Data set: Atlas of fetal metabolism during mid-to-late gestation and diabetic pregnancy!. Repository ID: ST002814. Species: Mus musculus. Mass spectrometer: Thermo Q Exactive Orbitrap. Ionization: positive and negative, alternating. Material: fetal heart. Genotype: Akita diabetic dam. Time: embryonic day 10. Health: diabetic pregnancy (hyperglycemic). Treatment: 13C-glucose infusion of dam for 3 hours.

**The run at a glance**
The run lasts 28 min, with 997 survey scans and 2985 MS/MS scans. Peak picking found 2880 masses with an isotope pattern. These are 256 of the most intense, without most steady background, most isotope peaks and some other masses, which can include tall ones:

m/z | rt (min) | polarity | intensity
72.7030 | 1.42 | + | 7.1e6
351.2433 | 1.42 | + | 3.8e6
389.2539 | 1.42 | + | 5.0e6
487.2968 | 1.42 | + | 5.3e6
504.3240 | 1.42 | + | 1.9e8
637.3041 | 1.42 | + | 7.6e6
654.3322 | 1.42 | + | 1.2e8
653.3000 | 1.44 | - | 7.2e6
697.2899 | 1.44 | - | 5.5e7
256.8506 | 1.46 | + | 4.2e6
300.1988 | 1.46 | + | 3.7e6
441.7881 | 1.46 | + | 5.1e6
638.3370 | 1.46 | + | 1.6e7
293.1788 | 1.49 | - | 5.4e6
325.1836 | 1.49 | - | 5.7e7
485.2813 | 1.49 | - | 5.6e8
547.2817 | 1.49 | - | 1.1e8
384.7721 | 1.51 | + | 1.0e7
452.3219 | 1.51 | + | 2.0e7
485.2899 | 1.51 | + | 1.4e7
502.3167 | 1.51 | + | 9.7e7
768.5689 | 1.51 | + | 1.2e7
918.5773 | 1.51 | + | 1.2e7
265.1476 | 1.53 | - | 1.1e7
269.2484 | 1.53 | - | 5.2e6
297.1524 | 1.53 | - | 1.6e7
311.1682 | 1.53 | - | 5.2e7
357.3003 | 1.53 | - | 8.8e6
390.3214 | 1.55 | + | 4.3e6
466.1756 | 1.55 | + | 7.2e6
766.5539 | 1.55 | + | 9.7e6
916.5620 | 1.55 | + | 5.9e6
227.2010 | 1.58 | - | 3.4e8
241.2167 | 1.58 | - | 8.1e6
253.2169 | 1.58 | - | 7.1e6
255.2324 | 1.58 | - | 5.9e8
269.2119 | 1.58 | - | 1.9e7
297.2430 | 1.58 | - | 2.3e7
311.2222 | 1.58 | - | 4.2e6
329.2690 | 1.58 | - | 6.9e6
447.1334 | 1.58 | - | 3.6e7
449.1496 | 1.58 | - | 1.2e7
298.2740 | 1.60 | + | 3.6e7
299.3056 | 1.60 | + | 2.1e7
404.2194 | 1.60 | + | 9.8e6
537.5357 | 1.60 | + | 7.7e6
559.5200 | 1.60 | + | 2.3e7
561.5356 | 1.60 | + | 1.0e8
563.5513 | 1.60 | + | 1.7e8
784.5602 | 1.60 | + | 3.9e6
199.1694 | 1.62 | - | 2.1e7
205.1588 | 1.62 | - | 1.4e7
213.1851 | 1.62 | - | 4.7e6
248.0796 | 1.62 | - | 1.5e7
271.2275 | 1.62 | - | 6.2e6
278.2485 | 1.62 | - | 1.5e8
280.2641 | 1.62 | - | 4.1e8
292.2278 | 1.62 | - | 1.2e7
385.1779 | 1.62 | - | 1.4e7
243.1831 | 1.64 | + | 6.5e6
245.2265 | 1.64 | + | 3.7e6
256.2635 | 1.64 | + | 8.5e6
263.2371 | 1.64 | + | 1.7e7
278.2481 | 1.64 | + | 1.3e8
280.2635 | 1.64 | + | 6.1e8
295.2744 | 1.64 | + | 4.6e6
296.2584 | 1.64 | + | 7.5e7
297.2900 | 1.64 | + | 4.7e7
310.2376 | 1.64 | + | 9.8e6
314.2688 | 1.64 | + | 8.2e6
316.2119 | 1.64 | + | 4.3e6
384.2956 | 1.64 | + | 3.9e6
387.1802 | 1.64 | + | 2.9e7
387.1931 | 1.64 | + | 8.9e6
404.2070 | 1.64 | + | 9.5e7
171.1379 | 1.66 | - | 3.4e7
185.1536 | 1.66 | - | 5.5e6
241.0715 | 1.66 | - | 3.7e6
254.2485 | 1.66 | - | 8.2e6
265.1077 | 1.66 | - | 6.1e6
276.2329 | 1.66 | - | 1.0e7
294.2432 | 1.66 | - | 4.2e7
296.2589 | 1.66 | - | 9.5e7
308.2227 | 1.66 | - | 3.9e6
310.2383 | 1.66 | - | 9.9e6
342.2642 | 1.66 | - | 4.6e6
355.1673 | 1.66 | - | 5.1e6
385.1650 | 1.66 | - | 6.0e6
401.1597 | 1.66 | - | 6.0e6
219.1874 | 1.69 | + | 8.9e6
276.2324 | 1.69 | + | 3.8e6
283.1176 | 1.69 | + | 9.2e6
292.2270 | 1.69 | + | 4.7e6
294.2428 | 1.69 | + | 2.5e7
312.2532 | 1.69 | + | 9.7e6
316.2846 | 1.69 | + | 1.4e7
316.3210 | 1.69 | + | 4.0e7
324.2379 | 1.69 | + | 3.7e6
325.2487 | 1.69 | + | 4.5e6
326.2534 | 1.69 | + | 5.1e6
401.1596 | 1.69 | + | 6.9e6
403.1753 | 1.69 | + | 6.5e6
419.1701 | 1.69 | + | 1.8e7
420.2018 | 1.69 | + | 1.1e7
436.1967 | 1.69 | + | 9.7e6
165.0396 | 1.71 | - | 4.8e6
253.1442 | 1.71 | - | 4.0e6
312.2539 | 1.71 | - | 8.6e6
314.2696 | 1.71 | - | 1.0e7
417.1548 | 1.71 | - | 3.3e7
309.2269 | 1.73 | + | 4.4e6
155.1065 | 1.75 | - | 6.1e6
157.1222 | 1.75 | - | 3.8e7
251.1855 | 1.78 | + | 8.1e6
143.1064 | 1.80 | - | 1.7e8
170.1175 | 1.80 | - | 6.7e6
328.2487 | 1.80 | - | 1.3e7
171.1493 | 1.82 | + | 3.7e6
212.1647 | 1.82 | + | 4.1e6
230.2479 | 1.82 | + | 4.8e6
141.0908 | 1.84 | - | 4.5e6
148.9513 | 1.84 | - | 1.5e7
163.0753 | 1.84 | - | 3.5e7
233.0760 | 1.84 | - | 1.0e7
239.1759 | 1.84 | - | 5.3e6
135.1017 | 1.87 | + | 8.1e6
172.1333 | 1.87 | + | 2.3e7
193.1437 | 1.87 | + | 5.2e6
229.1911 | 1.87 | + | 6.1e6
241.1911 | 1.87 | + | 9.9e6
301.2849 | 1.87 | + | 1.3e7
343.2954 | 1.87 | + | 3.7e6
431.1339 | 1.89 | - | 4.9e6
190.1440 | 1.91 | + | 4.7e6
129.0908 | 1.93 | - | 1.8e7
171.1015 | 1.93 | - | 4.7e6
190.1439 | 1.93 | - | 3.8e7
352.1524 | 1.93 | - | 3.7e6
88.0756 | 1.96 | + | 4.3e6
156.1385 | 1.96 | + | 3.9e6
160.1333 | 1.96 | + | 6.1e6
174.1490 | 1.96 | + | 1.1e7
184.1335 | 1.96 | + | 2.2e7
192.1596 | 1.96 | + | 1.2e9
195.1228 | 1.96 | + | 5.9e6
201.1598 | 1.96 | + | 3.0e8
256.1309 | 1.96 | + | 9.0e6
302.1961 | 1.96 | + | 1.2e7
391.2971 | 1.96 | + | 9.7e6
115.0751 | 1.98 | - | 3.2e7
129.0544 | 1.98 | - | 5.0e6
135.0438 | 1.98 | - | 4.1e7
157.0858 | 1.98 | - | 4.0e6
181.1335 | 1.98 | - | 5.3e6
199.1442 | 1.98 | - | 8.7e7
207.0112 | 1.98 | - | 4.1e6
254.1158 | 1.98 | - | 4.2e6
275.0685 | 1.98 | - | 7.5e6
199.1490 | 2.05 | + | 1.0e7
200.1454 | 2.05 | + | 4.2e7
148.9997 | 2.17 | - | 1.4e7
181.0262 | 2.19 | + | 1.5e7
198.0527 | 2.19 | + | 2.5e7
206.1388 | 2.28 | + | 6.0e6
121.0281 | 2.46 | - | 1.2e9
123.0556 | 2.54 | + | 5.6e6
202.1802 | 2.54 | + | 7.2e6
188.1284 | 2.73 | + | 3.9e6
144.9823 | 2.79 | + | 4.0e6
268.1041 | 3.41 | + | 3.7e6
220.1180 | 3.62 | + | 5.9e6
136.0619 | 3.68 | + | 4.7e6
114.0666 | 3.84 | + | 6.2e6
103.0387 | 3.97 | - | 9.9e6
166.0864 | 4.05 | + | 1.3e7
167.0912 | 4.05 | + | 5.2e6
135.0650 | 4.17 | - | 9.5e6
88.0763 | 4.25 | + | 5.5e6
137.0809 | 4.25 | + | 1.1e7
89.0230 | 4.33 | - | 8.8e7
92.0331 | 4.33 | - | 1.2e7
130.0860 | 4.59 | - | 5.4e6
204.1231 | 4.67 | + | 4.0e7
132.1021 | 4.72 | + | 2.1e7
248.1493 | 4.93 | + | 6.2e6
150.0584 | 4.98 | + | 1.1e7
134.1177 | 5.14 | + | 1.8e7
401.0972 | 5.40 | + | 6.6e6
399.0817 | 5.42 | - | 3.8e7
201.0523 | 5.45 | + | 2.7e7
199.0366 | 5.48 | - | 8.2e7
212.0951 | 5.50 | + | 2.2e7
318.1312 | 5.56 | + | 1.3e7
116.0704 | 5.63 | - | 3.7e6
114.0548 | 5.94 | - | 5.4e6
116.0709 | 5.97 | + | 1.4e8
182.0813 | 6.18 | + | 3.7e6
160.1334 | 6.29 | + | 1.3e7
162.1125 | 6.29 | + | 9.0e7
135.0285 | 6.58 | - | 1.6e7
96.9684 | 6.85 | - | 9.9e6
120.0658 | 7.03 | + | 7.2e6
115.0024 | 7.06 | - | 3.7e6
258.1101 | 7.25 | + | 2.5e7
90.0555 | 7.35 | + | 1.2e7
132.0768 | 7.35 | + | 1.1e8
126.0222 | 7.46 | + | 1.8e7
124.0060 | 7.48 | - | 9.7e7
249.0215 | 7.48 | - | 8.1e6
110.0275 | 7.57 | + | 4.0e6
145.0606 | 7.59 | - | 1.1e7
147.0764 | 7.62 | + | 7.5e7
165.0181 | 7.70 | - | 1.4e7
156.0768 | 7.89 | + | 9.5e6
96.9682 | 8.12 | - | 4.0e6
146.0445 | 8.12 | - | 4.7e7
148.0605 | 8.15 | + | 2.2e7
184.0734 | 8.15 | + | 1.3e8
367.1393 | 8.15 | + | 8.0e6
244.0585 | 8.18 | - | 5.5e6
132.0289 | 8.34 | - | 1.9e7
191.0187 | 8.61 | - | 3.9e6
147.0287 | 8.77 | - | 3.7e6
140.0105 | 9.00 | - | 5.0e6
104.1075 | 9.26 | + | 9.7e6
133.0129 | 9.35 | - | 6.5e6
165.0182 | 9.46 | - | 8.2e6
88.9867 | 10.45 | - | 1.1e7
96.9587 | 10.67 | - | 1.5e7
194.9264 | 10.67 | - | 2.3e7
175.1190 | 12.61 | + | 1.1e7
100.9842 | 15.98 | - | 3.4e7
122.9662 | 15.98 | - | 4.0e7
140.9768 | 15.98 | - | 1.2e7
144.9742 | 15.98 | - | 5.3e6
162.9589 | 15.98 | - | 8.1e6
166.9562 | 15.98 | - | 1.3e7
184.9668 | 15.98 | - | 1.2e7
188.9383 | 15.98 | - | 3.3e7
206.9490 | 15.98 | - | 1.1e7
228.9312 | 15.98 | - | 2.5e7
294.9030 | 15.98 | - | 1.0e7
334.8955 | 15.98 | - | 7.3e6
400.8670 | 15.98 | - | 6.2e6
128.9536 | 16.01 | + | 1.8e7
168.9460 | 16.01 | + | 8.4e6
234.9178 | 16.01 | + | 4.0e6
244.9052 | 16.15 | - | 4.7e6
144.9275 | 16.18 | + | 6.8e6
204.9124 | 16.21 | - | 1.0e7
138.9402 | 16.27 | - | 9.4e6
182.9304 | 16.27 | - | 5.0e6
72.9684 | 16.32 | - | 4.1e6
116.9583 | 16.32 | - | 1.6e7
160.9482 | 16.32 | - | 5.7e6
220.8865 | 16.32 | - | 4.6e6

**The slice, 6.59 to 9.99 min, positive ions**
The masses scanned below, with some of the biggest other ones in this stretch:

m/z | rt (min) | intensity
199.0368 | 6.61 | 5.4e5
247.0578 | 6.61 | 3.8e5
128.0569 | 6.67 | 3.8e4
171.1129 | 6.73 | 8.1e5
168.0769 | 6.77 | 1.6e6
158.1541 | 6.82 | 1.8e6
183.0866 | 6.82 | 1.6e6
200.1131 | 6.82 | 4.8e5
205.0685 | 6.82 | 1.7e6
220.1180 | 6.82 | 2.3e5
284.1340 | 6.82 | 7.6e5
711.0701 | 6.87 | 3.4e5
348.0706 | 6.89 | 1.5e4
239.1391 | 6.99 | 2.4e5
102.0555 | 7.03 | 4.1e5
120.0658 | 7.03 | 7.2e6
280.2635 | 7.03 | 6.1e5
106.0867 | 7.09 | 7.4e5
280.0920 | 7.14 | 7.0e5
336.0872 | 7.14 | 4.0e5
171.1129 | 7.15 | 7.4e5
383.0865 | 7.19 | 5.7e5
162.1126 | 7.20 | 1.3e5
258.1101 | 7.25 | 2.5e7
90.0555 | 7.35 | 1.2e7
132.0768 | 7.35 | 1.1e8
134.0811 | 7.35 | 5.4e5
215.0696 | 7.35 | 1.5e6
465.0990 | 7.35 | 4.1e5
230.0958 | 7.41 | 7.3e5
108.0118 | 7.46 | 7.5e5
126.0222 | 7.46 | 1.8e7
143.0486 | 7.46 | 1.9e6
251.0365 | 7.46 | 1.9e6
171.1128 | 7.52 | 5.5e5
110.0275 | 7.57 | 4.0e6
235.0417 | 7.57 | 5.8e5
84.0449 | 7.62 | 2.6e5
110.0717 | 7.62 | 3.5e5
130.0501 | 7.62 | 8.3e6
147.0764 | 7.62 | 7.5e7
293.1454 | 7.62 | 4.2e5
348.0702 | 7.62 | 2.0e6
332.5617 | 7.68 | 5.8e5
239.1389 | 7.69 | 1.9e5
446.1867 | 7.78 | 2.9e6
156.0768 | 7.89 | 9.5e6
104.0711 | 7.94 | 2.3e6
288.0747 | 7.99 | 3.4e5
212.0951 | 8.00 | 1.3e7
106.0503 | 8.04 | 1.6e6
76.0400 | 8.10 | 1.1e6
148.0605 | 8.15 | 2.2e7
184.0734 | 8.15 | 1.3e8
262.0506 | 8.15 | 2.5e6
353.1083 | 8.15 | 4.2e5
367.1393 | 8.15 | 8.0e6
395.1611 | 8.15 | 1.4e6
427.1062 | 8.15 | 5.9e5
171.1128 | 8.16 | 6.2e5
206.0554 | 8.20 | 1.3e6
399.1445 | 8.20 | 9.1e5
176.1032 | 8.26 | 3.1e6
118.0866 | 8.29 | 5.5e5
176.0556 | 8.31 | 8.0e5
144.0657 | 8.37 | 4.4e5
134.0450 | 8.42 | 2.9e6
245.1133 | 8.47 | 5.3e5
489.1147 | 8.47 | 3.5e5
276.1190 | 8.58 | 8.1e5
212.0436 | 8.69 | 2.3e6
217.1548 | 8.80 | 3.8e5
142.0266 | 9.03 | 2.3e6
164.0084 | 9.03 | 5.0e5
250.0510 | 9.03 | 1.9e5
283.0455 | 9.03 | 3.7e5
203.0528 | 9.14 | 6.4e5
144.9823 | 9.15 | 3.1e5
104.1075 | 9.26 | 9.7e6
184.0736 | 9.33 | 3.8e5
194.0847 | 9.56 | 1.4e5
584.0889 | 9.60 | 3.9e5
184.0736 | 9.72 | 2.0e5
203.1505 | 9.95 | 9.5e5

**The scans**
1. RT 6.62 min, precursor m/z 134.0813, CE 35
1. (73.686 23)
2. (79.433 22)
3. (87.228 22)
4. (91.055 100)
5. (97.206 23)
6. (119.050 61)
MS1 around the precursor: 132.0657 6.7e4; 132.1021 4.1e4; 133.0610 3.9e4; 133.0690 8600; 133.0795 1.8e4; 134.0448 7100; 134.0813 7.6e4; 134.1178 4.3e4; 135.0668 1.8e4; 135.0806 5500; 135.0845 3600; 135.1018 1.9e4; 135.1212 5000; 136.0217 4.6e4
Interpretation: Composition C5H12NO3+; not identified further. This scan alone may not settle the call. Some main peaks are unassigned, so the spectrum may be mixed.

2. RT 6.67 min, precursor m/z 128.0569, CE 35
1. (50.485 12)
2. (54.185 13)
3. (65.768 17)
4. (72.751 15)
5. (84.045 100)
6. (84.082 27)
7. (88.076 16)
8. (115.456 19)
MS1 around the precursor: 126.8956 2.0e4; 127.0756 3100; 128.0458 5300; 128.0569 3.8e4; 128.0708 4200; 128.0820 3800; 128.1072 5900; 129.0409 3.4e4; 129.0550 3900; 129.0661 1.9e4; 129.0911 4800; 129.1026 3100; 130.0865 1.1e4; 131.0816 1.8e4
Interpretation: Ion formula probably C3H6N5O+. Some main peaks are unassigned, so the spectrum may be mixed.

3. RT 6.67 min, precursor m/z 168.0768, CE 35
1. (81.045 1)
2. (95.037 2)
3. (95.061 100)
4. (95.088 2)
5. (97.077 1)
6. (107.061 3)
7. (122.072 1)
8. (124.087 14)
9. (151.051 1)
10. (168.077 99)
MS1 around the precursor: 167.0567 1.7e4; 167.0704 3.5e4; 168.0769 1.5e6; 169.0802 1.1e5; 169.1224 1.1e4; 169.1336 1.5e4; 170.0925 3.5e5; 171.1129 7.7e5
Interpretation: [M+H]+ of C7H9N3O2, probably Spinacine, O=C(O)C1Cc2[nH]cnc2CN1.
Peak formulas, by exact mass:
- 95.061 C5H7N2+ (loss of C2H3NO2)
- 124.087 C6H10N3+ (loss of CO2)
- 168.077 C7H10N3O2+ (precursor)
Possible structures for C7H9N3O2 [M+H]+ (probability):
- Spinacine, O=C(O)C1Cc2[nH]cnc2CN1 86%
- something else 14%

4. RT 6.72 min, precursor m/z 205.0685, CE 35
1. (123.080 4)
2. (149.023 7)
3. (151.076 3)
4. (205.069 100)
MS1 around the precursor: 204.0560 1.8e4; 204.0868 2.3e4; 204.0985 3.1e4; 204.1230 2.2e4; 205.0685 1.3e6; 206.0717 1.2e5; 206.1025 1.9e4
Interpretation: Composition C6H14NaO6+; not identified further. Another ion of the same compound would help confirm this.

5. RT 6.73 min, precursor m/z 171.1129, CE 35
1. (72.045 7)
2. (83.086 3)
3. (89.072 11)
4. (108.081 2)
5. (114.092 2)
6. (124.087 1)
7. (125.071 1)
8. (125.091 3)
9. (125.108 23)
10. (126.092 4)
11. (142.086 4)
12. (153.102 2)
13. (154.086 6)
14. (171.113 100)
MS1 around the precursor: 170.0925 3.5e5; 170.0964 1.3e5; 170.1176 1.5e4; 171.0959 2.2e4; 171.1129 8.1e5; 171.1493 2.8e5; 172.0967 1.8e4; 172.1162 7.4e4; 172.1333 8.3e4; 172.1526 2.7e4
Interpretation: Composition C8H15N2O2+; not identified further.
Peak formulas, by exact mass:
- 72.045 C3H6NO+ (loss of C5H9NO)
- 83.086 C6H11+ (loss of C2H4N2O2)
- 89.072 C3H9N2O+ (loss of C5H6O)
- 108.081 C7H10N+ (loss of CH5NO2)
- 114.092 C6H12NO+ (loss of C2H3NO)
- 125.108 C7H13N2+ (loss of CH2O2)
- 126.092 C7H12NO+ (loss of CH3NO)
- 142.086 C7H12NO2+ (loss of CH3N)
- 153.102 C8H13N2O+ (loss of H2O)
- 154.086 C8H12NO2+ (loss of NH3)
- 171.113 C8H15N2O2+ (precursor)
Possible structures for C8H14N2O2 [M+H]+ (probability):
- 1,5-diazecane-2,6-dione, O=C1CCCCNC(=O)CCN1 10%
- something else 90%

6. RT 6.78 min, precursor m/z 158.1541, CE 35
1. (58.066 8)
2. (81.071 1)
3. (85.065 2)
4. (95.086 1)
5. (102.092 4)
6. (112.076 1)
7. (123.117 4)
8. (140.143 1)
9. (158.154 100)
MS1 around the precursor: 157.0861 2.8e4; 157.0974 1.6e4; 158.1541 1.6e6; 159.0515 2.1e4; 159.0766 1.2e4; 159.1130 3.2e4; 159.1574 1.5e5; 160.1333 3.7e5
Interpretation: [M+H]+ of C9H19NO, probably 2,2,6,6-Tetramethyl-4-piperidinol, CC1(C)CC(O)CC(C)(C)N1.
Peak formulas, by exact mass:
- 58.066 C3H8N+
- 81.071 C6H9+
- 85.065 C5H9O+ (loss of C4H11N)
- 95.086 C7H11+
- 102.092 C5H12NO+ (loss of C4H8)
- 123.117 C9H15+ (loss of H2O + NH3)
- 140.143 C9H18N+ (loss of H2O)
- 158.154 C9H20NO+ (precursor)
Possible structures for C9H19NO [M+H]+ (probability):
- 2,2,6,6-Tetramethyl-4-piperidinol, CC1(C)CC(O)CC(C)(C)N1 76%
- something else 24%

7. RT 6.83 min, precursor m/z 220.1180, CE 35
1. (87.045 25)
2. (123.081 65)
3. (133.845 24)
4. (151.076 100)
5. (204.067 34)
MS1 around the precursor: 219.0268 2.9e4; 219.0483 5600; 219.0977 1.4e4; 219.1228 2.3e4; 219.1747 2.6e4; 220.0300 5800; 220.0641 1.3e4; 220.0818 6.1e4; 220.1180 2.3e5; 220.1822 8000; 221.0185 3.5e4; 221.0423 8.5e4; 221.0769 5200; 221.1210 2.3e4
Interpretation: Ion formula probably C9H18NO5+.

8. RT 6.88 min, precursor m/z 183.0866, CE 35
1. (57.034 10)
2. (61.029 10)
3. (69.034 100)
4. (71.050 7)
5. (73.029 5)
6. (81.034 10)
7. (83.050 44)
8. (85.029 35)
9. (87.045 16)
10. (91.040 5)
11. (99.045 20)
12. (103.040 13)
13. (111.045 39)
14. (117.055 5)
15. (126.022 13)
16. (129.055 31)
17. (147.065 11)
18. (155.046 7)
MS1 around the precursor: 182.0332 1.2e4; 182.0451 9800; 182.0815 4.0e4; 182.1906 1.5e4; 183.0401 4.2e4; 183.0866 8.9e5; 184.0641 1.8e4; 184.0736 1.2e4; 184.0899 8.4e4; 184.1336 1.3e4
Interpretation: Appears at about the same time as scan 4, and the two masses fit one molecule, C6H14O6, as [M+Na]+ there and [M+H]+ here. Formula C6H14O6, ion [M+H]+. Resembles Mannitol (C(O)C(O)C(O)C(O)C(O)CO) but not peak for peak; possibly an isomer.
Peak formulas, by exact mass:
- 57.034 C3H5O+
- 61.029 C2H5O2+
- 69.034 C4H5O+
- 71.050 C4H7O+
- 73.029 C3H5O2+
- 81.034 C5H5O+
- 83.050 C5H7O+
- 85.029 C4H5O2+
- 87.045 C4H7O2+
- 91.040 C3H7O3+ (loss of C3H8O3)
- 99.045 C5H7O2+
- 103.040 C4H7O3+
- 111.045 C6H7O2+
- 117.055 C5H9O3+
- 129.055 C6H9O3+ (loss of 3 H2O)
- 147.065 C6H11O4+ (loss of 2 H2O)

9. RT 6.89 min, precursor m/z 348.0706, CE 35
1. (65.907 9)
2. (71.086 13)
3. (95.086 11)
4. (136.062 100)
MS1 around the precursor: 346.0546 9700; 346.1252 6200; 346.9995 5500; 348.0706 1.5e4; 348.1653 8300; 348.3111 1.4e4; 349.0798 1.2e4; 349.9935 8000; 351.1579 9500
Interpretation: Ion C10H15N5O7P+, likely [M+H]+ of C10H14N5O7P; structure open. The spectrum may be mixed.
Peak formulas, by exact mass:
- 71.086 C5H11+
- 95.086 C7H11+
Possible structures for C10H14N5O7P [M+H]+ (probability):
- 2'-Adenylic acid, Nc1ncnc2c1ncn2C1OC(CO)C(O)C1OP(=O)(O)O 26%
- 3'-AMP, Nc1ncnc2c1ncn2C1OC(CO)C(OP(=O)(O)O)C1O 4%
- adenosine 5'-monophosphate, Nc1ncnc2c1ncn2C1OC(COP(=O)(O)O)C(O)C1O 4%
- something else 66%

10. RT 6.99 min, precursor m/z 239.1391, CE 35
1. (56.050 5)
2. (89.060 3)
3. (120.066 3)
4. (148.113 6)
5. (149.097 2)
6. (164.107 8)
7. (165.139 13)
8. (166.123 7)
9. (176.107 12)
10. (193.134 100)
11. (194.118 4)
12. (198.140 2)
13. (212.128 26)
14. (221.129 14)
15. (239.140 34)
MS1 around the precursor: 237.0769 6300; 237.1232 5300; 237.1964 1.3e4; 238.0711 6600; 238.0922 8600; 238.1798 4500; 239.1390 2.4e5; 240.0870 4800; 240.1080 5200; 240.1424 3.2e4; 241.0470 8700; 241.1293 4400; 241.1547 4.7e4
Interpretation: Composition C12H19N2O3+; not identified further.
Peak formulas, by exact mass:
- 56.050 C3H6N+
- 148.113 C10H14N+ (loss of C2H5NO3)
- 164.107 C10H14NO+ (loss of C2H5NO2)
- 165.139 C10H17N2+ (loss of C2H2O3)
- 166.123 C10H16NO+ (loss of C2H3NO2)
- 176.107 C11H14NO+ (loss of CH5NO2)
- 193.134 C11H17N2O+ (loss of CH2O2)
- 194.118 C11H16NO2+ (loss of CH3NO)
- 212.128 C11H18NO3+ (loss of HCN)
- 221.129 C12H17N2O2+ (loss of H2O)
- 239.140 C12H19N2O3+ (precursor)
Possible structures for C12H18N2O3 [M+H]+ (probability):
- O=C(O)C1C2CNCC(C2)C2CCCC(=O)N21 4%
- 2-amino-6-(2-formyl-5-methylpyrrol-1-yl)hexanoic acid, Cc1ccc(C=O)n1CCCCC(N)C(=O)O (in silico) 4%
- O=C(O)C1CC2(CN1)CC1(CCCC1)NC2=O 3%
- something else 89%

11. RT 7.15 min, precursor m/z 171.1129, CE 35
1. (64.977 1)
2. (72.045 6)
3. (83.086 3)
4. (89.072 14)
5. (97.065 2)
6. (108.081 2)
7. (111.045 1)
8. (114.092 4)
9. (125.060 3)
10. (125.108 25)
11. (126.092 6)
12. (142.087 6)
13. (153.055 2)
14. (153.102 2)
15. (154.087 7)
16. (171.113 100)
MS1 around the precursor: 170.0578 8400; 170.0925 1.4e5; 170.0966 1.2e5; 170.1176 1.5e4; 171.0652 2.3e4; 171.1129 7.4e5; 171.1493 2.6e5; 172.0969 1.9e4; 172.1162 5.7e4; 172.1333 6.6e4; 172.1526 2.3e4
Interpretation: Composition C8H15N2O2+; not identified further.
Peak formulas, by exact mass:
- 72.045 C3H6NO+ (loss of C5H9NO)
- 83.086 C6H11+ (loss of C2H4N2O2)
- 89.072 C3H9N2O+ (loss of C5H6O)
- 97.065 C6H9O+ (loss of C2H6N2O)
- 108.081 C7H10N+ (loss of CH5NO2)
- 114.092 C6H12NO+ (loss of C2H3NO)
- 125.060 C7H9O2+ (loss of CH6N2)
- 125.108 C7H13N2+ (loss of CH2O2)
- 126.092 C7H12NO+ (loss of CH3NO)
- 142.087 C7H12NO2+ (loss of CH3N)
- 153.102 C8H13N2O+ (loss of H2O)
- 154.087 C8H12NO2+ (loss of NH3)
- 171.113 C8H15N2O2+ (precursor)
Possible structures for C8H14N2O2 [M+H]+ (probability):
- 1,5-diazecane-2,6-dione, O=C1CCCCNC(=O)CCN1 10%
- something else 90%

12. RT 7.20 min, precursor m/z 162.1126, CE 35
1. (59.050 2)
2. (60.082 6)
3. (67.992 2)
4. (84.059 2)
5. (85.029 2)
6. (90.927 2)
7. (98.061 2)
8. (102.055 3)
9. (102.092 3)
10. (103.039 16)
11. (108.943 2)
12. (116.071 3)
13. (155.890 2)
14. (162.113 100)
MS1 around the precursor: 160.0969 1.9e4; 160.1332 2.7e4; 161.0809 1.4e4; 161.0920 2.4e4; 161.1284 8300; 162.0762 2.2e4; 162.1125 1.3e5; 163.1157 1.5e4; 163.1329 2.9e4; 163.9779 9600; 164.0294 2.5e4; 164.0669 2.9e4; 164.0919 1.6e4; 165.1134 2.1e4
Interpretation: Composition C7H16NO3+; not identified further.
Peak formulas, by exact mass:
- 60.082 C3H10N+
- 85.029 C4H5O2+
- 98.061 C5H8NO+
- 102.055 C4H8NO2+ (loss of C3H8O)
- 102.092 C5H12NO+ (loss of C2H4O2)
- 103.039 C4H7O3+ (loss of C3H9N)
- 116.071 C5H10NO2+ (loss of C2H6O)
- 162.113 C7H16NO3+ (precursor)

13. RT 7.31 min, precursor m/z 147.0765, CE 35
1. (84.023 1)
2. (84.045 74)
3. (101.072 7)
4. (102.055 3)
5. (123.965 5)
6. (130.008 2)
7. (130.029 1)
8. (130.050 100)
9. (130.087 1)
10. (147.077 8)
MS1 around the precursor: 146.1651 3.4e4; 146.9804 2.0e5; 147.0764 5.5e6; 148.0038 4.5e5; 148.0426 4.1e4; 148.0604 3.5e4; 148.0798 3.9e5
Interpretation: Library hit: Glutamine; C5H10N2O3; [M+H]+; NC(=O)CCC(N)C(=O)O.
Peak formulas, by exact mass:
- 84.045 C4H6NO+ (loss of CH5NO2)
- 101.072 C4H9N2O+ (loss of CH2O2)
- 102.055 C4H8NO2+ (loss of CH3NO)
- 130.050 C5H8NO3+ (loss of NH3)
- 147.077 C5H11N2O3+ (precursor)

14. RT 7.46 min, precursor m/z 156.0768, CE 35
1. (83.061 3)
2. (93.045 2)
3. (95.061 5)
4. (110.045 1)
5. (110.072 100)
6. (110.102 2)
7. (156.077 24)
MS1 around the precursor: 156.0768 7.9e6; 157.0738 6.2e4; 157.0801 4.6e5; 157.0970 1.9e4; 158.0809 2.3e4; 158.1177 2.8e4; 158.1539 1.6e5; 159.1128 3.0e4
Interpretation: C6H9N3O2, seen as [M+H]+; assigned to histidine, NC(Cc1c[nH]cn1)C(=O)O. Likely class: Carboxylic acids and derivatives.
Peak formulas, by exact mass:
- 95.061 C5H7N2+ (loss of CH3NO2)
- 110.072 C5H8N3+ histidine immonium
- 156.077 C6H10N3O2+ (precursor)
Possible structures for C6H9N3O2 [M+H]+ (probability):
- histidine, NC(Cc1c[nH]cn1)C(=O)O 91%
- something else 9%

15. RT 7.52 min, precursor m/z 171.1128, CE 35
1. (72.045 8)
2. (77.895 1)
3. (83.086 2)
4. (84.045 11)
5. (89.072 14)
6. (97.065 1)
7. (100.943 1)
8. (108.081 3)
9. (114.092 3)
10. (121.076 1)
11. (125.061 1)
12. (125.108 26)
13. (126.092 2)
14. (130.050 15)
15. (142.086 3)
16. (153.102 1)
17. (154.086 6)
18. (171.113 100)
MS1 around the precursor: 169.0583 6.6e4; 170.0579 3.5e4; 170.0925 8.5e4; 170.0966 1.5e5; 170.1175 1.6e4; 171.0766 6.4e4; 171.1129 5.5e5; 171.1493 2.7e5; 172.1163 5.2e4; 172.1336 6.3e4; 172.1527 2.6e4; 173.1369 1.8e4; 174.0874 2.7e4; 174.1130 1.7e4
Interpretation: Composition C8H15N2O2+; not identified further.
Peak formulas, by exact mass:
- 72.045 C3H6NO+ (loss of C5H9NO)
- 83.086 C6H11+ (loss of C2H4N2O2)
- 84.045 C4H6NO+ (loss of C4H9NO)
- 89.072 C3H9N2O+ (loss of C5H6O)
- 97.065 C6H9O+ (loss of C2H6N2O)
- 108.081 C7H10N+ (loss of CH5NO2)
- 114.092 C6H12NO+ (loss of C2H3NO)
- 125.061 C7H9O2+ (loss of CH6N2)
- 125.108 C7H13N2+ (loss of CH2O2)
- 126.092 C7H12NO+ (loss of CH3NO)
- 142.086 C7H12NO2+ (loss of CH3N)
- 153.102 C8H13N2O+ (loss of H2O)
- 154.086 C8H12NO2+ (loss of NH3)
- 171.113 C8H15N2O2+ (precursor)
Possible structures for C8H14N2O2 [M+H]+ (probability):
- 1,5-diazecane-2,6-dione, O=C1CCCCNC(=O)CCN1 10%
- something else 90%

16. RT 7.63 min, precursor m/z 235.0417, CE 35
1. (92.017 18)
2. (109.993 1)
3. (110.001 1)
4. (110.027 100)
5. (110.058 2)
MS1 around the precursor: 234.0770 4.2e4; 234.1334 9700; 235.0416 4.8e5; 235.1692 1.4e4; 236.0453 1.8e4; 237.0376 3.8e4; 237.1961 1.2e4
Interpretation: Formula candidates: C6H12N4O2PS+ 0.21.

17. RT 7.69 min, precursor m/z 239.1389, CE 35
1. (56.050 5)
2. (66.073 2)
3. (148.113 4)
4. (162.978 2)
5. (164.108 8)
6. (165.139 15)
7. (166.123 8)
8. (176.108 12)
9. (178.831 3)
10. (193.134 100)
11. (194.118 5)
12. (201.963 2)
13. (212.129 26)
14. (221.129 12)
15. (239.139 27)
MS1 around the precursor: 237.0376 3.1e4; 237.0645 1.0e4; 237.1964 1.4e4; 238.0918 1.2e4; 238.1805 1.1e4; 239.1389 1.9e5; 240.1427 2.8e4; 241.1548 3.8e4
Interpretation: Composition C12H19N2O3+; not identified further. Likely class: Carboxylic acids and derivatives.
Peak formulas, by exact mass:
- 56.050 C3H6N+
- 164.108 C10H14NO+ (loss of C2H5NO2)
- 165.139 C10H17N2+ (loss of C2H2O3)
- 166.123 C10H16NO+ (loss of C2H3NO2)
- 176.108 C11H14NO+ (loss of CH5NO2)
- 193.134 C11H17N2O+ (loss of CH2O2)
- 194.118 C11H16NO2+ (loss of CH3NO)
- 212.129 C11H18NO3+ (loss of HCN)
- 221.129 C12H17N2O2+ (loss of H2O)
- 239.139 C12H19N2O3+ (precursor)
Possible structures for C12H18N2O3 [M+H]+ (probability):
- O=C(O)C1C2CNCC(C2)C2CCCC(=O)N21 4%
- 2-amino-6-(2-formyl-5-methylpyrrol-1-yl)hexanoic acid, Cc1ccc(C=O)n1CCCCC(N)C(=O)O (in silico) 4%
- O=C(O)C1CC2(CN1)CC1(CCCC1)NC2=O 3%
- something else 89%

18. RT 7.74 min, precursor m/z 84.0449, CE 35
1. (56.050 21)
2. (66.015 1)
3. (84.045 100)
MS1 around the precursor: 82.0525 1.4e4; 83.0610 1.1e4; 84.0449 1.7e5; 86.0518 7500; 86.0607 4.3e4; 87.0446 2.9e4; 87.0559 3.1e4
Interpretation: This mass peaks at the same time as that of scan 13, which has this ion among its fragments, so it may be a piece broken off in the ion source. Going by this scan only: Composition C4H6NO+; not identified further. Possibly formed in the source.
Peak formulas, by exact mass:
- 56.050 C3H6N+ (loss of CO)
- 84.045 C4H6NO+ (precursor)

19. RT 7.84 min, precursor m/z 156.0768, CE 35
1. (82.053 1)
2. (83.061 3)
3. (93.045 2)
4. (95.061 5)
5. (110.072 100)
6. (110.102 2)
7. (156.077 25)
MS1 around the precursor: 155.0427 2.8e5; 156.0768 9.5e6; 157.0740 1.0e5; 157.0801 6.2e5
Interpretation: [M+H]+, C6H9N3O2, NC(Cc1cnc[nH]1)C(=O)O, histidine [level 2].
Peak formulas, by exact mass:
- 83.061 C4H7N2+ (*Cc1cnc[nH]1)
- 93.045 C5H5N2+ (loss of CH5NO2)
- 95.061 C5H7N2+ (loss of CH3NO2)
- 110.072 C5H8N3+ histidine immonium
- 156.077 C6H10N3O2+ (precursor)

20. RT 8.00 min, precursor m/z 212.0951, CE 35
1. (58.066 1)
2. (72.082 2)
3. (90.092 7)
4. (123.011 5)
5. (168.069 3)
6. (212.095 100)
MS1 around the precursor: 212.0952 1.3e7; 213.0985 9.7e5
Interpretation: Composition C7H18NO4S+; not identified further.
Peak formulas, by exact mass:
- 58.066 C3H8N+
- 72.082 C4H10N+
- 90.092 C4H12NO+
- 123.011 C3H7O3S+ (loss of C4H11NO)
- 168.069 C5H14NO3S+ (loss of C2H4O)
- 212.095 C7H18NO4S+ (precursor)

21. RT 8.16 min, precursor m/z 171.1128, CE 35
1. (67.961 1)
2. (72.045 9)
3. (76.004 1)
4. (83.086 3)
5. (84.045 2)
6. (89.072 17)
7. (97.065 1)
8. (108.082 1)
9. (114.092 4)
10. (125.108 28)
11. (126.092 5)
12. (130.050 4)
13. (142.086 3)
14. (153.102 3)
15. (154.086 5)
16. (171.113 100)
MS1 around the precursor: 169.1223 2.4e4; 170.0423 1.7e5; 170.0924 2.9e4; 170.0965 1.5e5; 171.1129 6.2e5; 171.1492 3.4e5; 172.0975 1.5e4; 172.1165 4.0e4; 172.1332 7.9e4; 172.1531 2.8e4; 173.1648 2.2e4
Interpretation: Composition C8H15N2O2+; not identified further.
Peak formulas, by exact mass:
- 72.045 C3H6NO+ (loss of C5H9NO)
- 83.086 C6H11+ (loss of C2H4N2O2)
- 84.045 C4H6NO+ (loss of C4H9NO)
- 89.072 C3H9N2O+ (loss of C5H6O)
- 108.082 C7H10N+ (loss of CH5NO2)
- 114.092 C6H12NO+ (loss of C2H3NO)
- 125.108 C7H13N2+ (loss of CH2O2)
- 126.092 C7H12NO+ (loss of CH3NO)
- 142.086 C7H12NO2+ (loss of CH3N)
- 153.102 C8H13N2O+ (loss of H2O)
- 154.086 C8H12NO2+ (loss of NH3)
- 171.113 C8H15N2O2+ (precursor)

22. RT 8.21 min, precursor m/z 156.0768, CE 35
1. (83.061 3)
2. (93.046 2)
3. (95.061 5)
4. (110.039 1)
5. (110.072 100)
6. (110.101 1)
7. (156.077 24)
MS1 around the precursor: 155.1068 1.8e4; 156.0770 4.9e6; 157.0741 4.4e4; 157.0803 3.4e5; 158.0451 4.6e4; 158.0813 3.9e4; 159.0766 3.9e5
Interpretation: C6H9N3O2, seen as [M+H]+; assigned to histidine, NC(Cc1c[nH]cn1)C(=O)O. Likely class: Carboxylic acids and derivatives.
Peak formulas, by exact mass:
- 95.061 C5H7N2+ (loss of CH3NO2)
- 110.072 C5H8N3+ histidine immonium
- 156.077 C6H10N3O2+ (precursor)
Possible structures for C6H9N3O2 [M+H]+ (probability):
- histidine, NC(Cc1c[nH]cn1)C(=O)O 91%
- something else 9%

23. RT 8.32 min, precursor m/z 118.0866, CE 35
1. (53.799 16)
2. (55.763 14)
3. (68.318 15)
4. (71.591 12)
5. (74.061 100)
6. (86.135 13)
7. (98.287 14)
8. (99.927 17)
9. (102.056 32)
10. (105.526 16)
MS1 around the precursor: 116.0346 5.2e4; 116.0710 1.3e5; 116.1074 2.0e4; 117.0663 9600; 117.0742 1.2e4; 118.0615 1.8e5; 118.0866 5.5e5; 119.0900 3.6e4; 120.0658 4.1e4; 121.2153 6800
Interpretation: Composition C5H12NO2+; not identified further.
Peak formulas, by exact mass:
- 74.061 C3H8NO+ (loss of C2H4O)
- 102.056 C4H8NO2+ (loss of CH4)

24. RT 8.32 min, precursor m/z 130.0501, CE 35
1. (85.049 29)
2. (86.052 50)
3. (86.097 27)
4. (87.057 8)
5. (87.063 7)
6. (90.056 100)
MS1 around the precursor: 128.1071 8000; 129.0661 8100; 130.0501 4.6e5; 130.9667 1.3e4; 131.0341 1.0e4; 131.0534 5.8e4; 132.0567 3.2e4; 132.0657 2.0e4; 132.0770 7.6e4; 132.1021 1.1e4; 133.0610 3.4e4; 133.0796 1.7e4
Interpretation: This mass peaks at the same time as that of scan 13, and together they fit one molecule, C5H10N2O3, as [M+H]+ there and [M+H-NH3]+ here. That would make the ion C5H8NO3+.

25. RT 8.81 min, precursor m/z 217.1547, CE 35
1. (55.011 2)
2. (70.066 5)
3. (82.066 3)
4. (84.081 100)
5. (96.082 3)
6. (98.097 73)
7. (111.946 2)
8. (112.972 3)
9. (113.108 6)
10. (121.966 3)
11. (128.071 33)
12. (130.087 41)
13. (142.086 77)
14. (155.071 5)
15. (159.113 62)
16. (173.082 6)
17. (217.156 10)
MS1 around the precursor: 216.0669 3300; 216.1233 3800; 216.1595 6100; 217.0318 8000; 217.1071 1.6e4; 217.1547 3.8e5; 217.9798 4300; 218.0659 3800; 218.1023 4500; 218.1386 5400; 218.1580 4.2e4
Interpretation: Ion C10H21N2O3+, likely [M+H]+ of C10H20N2O3; structure open.
Peak formulas, by exact mass:
- 70.066 C4H8N+
- 84.081 C5H10N+
- 98.097 C6H12N+
- 113.108 C6H13N2+
- 128.071 C6H10NO2+ (loss of C4H11NO)
- 130.087 C6H12NO2+ (loss of C4H9NO)
- 142.086 C7H12NO2+ (loss of C3H9NO)
- 159.113 C7H15N2O2+ (loss of C3H6O)
- 217.156 C10H21N2O3+ (precursor)
Possible structures for C10H20N2O3 [M+H]+ (probability):
- CC(=O)CCNCCCCC(N)C(=O)O (in silico) 19%
- something else 81%

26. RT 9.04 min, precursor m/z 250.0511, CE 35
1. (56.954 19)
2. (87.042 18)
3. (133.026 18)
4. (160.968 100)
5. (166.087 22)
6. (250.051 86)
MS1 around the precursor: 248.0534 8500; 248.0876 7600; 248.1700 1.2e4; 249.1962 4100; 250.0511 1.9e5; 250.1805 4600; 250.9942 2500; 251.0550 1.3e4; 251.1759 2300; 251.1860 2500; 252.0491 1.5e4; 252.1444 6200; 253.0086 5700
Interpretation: Composition C7H17KNO4S+; not identified further. Another ion of the same compound would help confirm this.
Peak formulas, by exact mass:
- 160.968 C3H6KO3S+ (loss of C4H11NO)
- 250.051 C7H17KNO4S+ (precursor)

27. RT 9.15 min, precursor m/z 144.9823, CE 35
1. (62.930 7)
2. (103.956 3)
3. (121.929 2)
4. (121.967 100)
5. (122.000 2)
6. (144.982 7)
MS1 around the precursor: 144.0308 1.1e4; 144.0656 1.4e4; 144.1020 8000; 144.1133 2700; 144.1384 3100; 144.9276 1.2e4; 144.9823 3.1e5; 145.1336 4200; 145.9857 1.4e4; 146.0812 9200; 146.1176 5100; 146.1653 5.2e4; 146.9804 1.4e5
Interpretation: Reads as inorganic or metal-containing ion.

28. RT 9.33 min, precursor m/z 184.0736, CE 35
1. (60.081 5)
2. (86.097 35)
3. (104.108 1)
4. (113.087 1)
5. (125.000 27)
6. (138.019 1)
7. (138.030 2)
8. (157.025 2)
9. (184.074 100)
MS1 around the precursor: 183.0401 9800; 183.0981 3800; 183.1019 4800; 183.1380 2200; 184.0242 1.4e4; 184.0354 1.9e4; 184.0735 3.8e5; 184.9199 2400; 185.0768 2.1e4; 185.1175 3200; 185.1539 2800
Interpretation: C5H15NO4P, seen as [M]+; assigned to Phosphocholine, C[N+](C)(C)CCOP(=O)([O-])O.
Peak formulas, by exact mass:
- 60.081 C3H10N+ protonated trimethylamine
- 86.097 C5H12N+ (loss of H3PO4)
- 125.000 C2H6O4P+ (loss of C3H9N)
- 184.074 C5H15NO4P+ (precursor)
Possible structures for C5H14NO4P [M]+ (probability):
- Phosphocholine, C[N+](C)(C)CCOP(=O)([O-])O 95%
- something else 5%

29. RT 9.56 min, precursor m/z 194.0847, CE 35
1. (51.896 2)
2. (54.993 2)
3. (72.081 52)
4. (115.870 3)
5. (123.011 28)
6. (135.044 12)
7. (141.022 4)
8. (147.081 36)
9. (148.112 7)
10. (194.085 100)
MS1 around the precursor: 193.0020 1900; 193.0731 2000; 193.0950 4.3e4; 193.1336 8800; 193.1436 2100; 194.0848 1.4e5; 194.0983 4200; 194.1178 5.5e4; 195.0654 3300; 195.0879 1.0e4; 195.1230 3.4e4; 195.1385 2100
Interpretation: Composition C7H16NO3S+; not identified further. Another ion of the same compound would help confirm this.
Peak formulas, by exact mass:
- 72.081 C4H10N+
- 123.011 C3H7O3S+ (loss of C4H9N)
- 194.085 C7H16NO3S+ (precursor)

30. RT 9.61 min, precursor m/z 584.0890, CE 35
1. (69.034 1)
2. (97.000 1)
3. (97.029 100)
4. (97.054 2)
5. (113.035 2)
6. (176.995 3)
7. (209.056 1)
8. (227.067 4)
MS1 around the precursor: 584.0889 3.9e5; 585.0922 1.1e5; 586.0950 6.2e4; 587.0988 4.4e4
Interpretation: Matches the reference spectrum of Uridine diphosphate glucose. Formula C15H24N2O17P2, ion [M+NH4]+, structure O=c1ccn(C2OC(COP(=O)(O)OP(=O)(O)OC3OC(CO)C(O)C(O)C3O)C(O)C2O)c(=O)[nH]1. A positional isomer or stereoisomer could give the same spectrum.
Peak formulas, by exact mass:
- 69.034 C4H5O+
- 97.029 C5H5O2+
- 113.035 C4H5N2O2+
- 176.995 C5H6O5P+
- 227.067 C9H11N2O5+

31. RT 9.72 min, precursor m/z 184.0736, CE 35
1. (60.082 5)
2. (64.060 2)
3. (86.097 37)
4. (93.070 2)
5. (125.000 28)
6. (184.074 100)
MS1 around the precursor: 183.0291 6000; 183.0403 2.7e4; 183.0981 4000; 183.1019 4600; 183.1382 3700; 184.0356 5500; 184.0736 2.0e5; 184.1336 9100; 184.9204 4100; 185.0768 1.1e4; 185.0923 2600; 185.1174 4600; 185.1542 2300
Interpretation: C5H15NO4P, seen as [M]+; assigned to Phosphocholine, C[N+](C)(C)CCOP(=O)([O-])O.
Peak formulas, by exact mass:
- 60.082 C3H10N+ protonated trimethylamine
- 86.097 C5H12N+ (loss of H3PO4)
- 125.000 C2H6O4P+ (loss of C3H9N)
- 184.074 C5H15NO4P+ (precursor)
Possible structures for C5H14NO4P [M]+ (probability):
- Phosphocholine, C[N+](C)(C)CCOP(=O)([O-])O 96%
- something else 4%

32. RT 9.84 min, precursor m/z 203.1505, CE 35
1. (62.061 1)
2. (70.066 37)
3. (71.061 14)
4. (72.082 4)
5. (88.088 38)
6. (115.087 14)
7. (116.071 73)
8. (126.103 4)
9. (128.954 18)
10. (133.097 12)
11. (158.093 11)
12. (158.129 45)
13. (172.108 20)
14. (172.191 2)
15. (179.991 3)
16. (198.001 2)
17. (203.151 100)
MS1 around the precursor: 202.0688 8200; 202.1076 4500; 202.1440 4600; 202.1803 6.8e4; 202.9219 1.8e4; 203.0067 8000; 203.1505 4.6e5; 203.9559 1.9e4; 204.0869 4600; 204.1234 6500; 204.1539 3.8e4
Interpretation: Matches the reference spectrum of Symmetric dimethylarginine. Formula C8H18N4O2, ion [M+H]+, structure CN=C(NC)NCCCC(N)C(=O)O. Alternative with the same formula: N,N-dimethylarginine (CN(C)C(=N)NCCCC(N)C(=O)O).
Peak formulas, by exact mass:
- 70.066 C4H8N+
- 71.061 C3H7N2+
- 72.082 C4H10N+
- 88.088 C3H10N3+
- 115.087 C5H11N2O+ (loss of C3H8N2O)
- 116.071 C5H10NO2+ (loss of C3H9N3)
- 126.103 C6H12N3+ (loss of C2H7NO2)
- 133.097 C5H13N2O2+ (loss of C3H6N2)
- 158.129 C7H16N3O+ (loss of CH3NO)
- 172.108 C7H14N3O2+ (loss of CH5N)
- 203.151 C8H19N4O2+ (precursor)

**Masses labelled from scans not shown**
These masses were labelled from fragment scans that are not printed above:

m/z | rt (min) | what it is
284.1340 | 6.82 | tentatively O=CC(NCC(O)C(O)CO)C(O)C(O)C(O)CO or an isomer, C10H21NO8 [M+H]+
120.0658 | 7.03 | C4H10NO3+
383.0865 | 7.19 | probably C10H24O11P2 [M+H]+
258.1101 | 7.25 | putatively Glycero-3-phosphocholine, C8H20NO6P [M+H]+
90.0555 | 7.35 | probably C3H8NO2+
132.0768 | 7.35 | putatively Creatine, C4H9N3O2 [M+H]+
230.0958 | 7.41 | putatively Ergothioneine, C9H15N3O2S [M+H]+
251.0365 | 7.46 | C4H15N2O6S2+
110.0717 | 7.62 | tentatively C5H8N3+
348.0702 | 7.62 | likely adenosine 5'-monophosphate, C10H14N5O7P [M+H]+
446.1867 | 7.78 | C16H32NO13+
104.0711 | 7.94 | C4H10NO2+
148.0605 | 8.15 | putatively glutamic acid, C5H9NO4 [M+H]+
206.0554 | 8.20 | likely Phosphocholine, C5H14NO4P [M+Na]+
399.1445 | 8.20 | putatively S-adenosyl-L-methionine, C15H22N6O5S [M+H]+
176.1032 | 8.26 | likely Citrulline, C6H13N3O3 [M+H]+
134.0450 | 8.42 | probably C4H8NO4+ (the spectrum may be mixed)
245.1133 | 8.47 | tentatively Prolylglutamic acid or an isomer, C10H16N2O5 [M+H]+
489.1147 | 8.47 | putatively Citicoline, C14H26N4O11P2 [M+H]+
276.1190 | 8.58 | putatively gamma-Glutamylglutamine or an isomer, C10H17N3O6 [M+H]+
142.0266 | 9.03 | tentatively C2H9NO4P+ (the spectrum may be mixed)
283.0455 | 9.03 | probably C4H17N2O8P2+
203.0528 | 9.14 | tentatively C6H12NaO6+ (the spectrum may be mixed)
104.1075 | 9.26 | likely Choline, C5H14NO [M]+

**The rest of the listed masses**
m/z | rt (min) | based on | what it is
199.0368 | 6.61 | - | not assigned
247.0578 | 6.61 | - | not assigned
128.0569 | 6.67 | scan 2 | tentatively C3H6N5O+ (the spectrum may be mixed)
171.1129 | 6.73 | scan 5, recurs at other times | C8H15N2O2+ (perhaps background, or a peak's tail)
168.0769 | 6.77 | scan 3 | likely Spinacine, C7H9N3O2 [M+H]+
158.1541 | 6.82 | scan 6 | likely 2,2,6,6-Tetramethyl-4-piperidinol, C9H19NO [M+H]+, usually a lab contaminant
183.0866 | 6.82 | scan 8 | tentatively Mannitol or an isomer, C6H14O6 [M+H]+
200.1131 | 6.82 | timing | probably [M+NH4]+ of the molecule that gives 183.0866 (tentatively Mannitol or an isomer)
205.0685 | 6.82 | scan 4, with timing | probably [M+Na]+ of the molecule that gives 183.0866 (tentatively Mannitol or an isomer)
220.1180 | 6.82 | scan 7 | tentatively C9H18NO5+
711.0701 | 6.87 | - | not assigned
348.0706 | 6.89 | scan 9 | probably C10H14N5O7P [M+H]+ (the spectrum may be mixed)
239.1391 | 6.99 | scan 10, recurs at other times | C12H19N2O3+ (perhaps background, or a peak's tail)
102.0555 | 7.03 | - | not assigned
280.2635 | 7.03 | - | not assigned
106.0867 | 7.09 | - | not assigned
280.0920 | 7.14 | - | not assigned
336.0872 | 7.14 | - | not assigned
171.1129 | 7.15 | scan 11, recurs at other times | C8H15N2O2+ (perhaps background, or a peak's tail)
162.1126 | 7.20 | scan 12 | C7H16NO3+
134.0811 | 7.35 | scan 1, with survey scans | probably an isotope peak of 132.0768, and not the ion that its scan alone suggests
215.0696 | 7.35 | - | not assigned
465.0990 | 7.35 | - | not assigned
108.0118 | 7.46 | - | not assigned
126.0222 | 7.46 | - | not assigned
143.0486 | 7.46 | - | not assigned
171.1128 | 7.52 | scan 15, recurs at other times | C8H15N2O2+ (perhaps background, or a peak's tail)
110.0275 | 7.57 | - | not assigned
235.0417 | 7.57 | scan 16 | not assigned
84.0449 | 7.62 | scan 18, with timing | C4H6NO+, probably an in-source fragment of the molecule that gives 147.0764 (putatively Glutamine)
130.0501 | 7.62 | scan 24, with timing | probably [M+H-NH3]+ of the molecule that gives 147.0764 (putatively Glutamine)
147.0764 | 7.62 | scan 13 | putatively Glutamine, C5H10N2O3 [M+H]+
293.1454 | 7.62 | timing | probably [2M+H]+ of the molecule that gives 147.0764 (putatively Glutamine)
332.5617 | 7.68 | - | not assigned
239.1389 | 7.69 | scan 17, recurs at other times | C12H19N2O3+ (perhaps background, or a peak's tail)
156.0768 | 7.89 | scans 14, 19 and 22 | histidine, C6H9N3O2 [M+H]+
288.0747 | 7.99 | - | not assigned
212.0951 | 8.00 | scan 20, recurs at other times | C7H18NO4S+ (perhaps background, or a peak's tail)
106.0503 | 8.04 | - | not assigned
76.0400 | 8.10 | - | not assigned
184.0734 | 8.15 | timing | probably [M+H]+ of the molecule that gives 206.0554 (likely Phosphocholine)
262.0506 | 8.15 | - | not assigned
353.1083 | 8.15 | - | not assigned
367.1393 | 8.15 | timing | probably [2M+H]+ of the molecule that gives 206.0554 (likely Phosphocholine)
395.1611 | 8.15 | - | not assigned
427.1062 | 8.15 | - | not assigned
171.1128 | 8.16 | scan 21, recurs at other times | C8H15N2O2+ (perhaps background, or a peak's tail)
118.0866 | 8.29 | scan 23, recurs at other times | C5H12NO2+ (perhaps background, or a peak's tail)
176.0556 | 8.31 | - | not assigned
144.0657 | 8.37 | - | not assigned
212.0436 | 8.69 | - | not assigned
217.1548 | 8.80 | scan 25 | probably C10H20N2O3 [M+H]+
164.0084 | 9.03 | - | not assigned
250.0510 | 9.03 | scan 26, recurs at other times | probably C7H17KNO4S+ (perhaps background, or a peak's tail)
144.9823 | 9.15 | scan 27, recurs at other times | probably an inorganic or metal-containing ion (perhaps background, or a peak's tail)
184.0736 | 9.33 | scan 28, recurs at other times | Phosphocholine, C5H15NO4P [M]+ (perhaps background, or a peak's tail)
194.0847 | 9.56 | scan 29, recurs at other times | probably C7H16NO3S+ (perhaps background, or a peak's tail)
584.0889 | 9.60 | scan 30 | putatively Uridine diphosphate glucose or an isomer, C15H24N2O17P2 [M+NH4]+
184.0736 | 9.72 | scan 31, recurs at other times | Phosphocholine, C5H15NO4P [M]+ (perhaps background, or a peak's tail)
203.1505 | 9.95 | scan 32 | putatively Symmetric dimethylarginine or an isomer, C8H18N4O2 [M+H]+

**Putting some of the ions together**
- At 6.82 min, 3 masses probably come from one molecule, tentatively Mannitol or an isomer (C6H14O6): 183.0866 [M+H]+, 205.0685 [M+Na]+ and 200.1131 [M+NH4]+.
- At 7.62 min, 4 masses probably come from one molecule, putatively Glutamine (C5H10N2O3): 147.0764 [M+H]+, 293.1454 [2M+H]+, 130.0501 [M+H-NH3]+ and 84.0449 fragment.
- At 8.20 min, 3 masses probably come from one molecule, likely Phosphocholine (C5H14NO4P): 206.0554 [M+Na]+, 184.0734 [M+H]+ and 367.1393 [2M+H]+.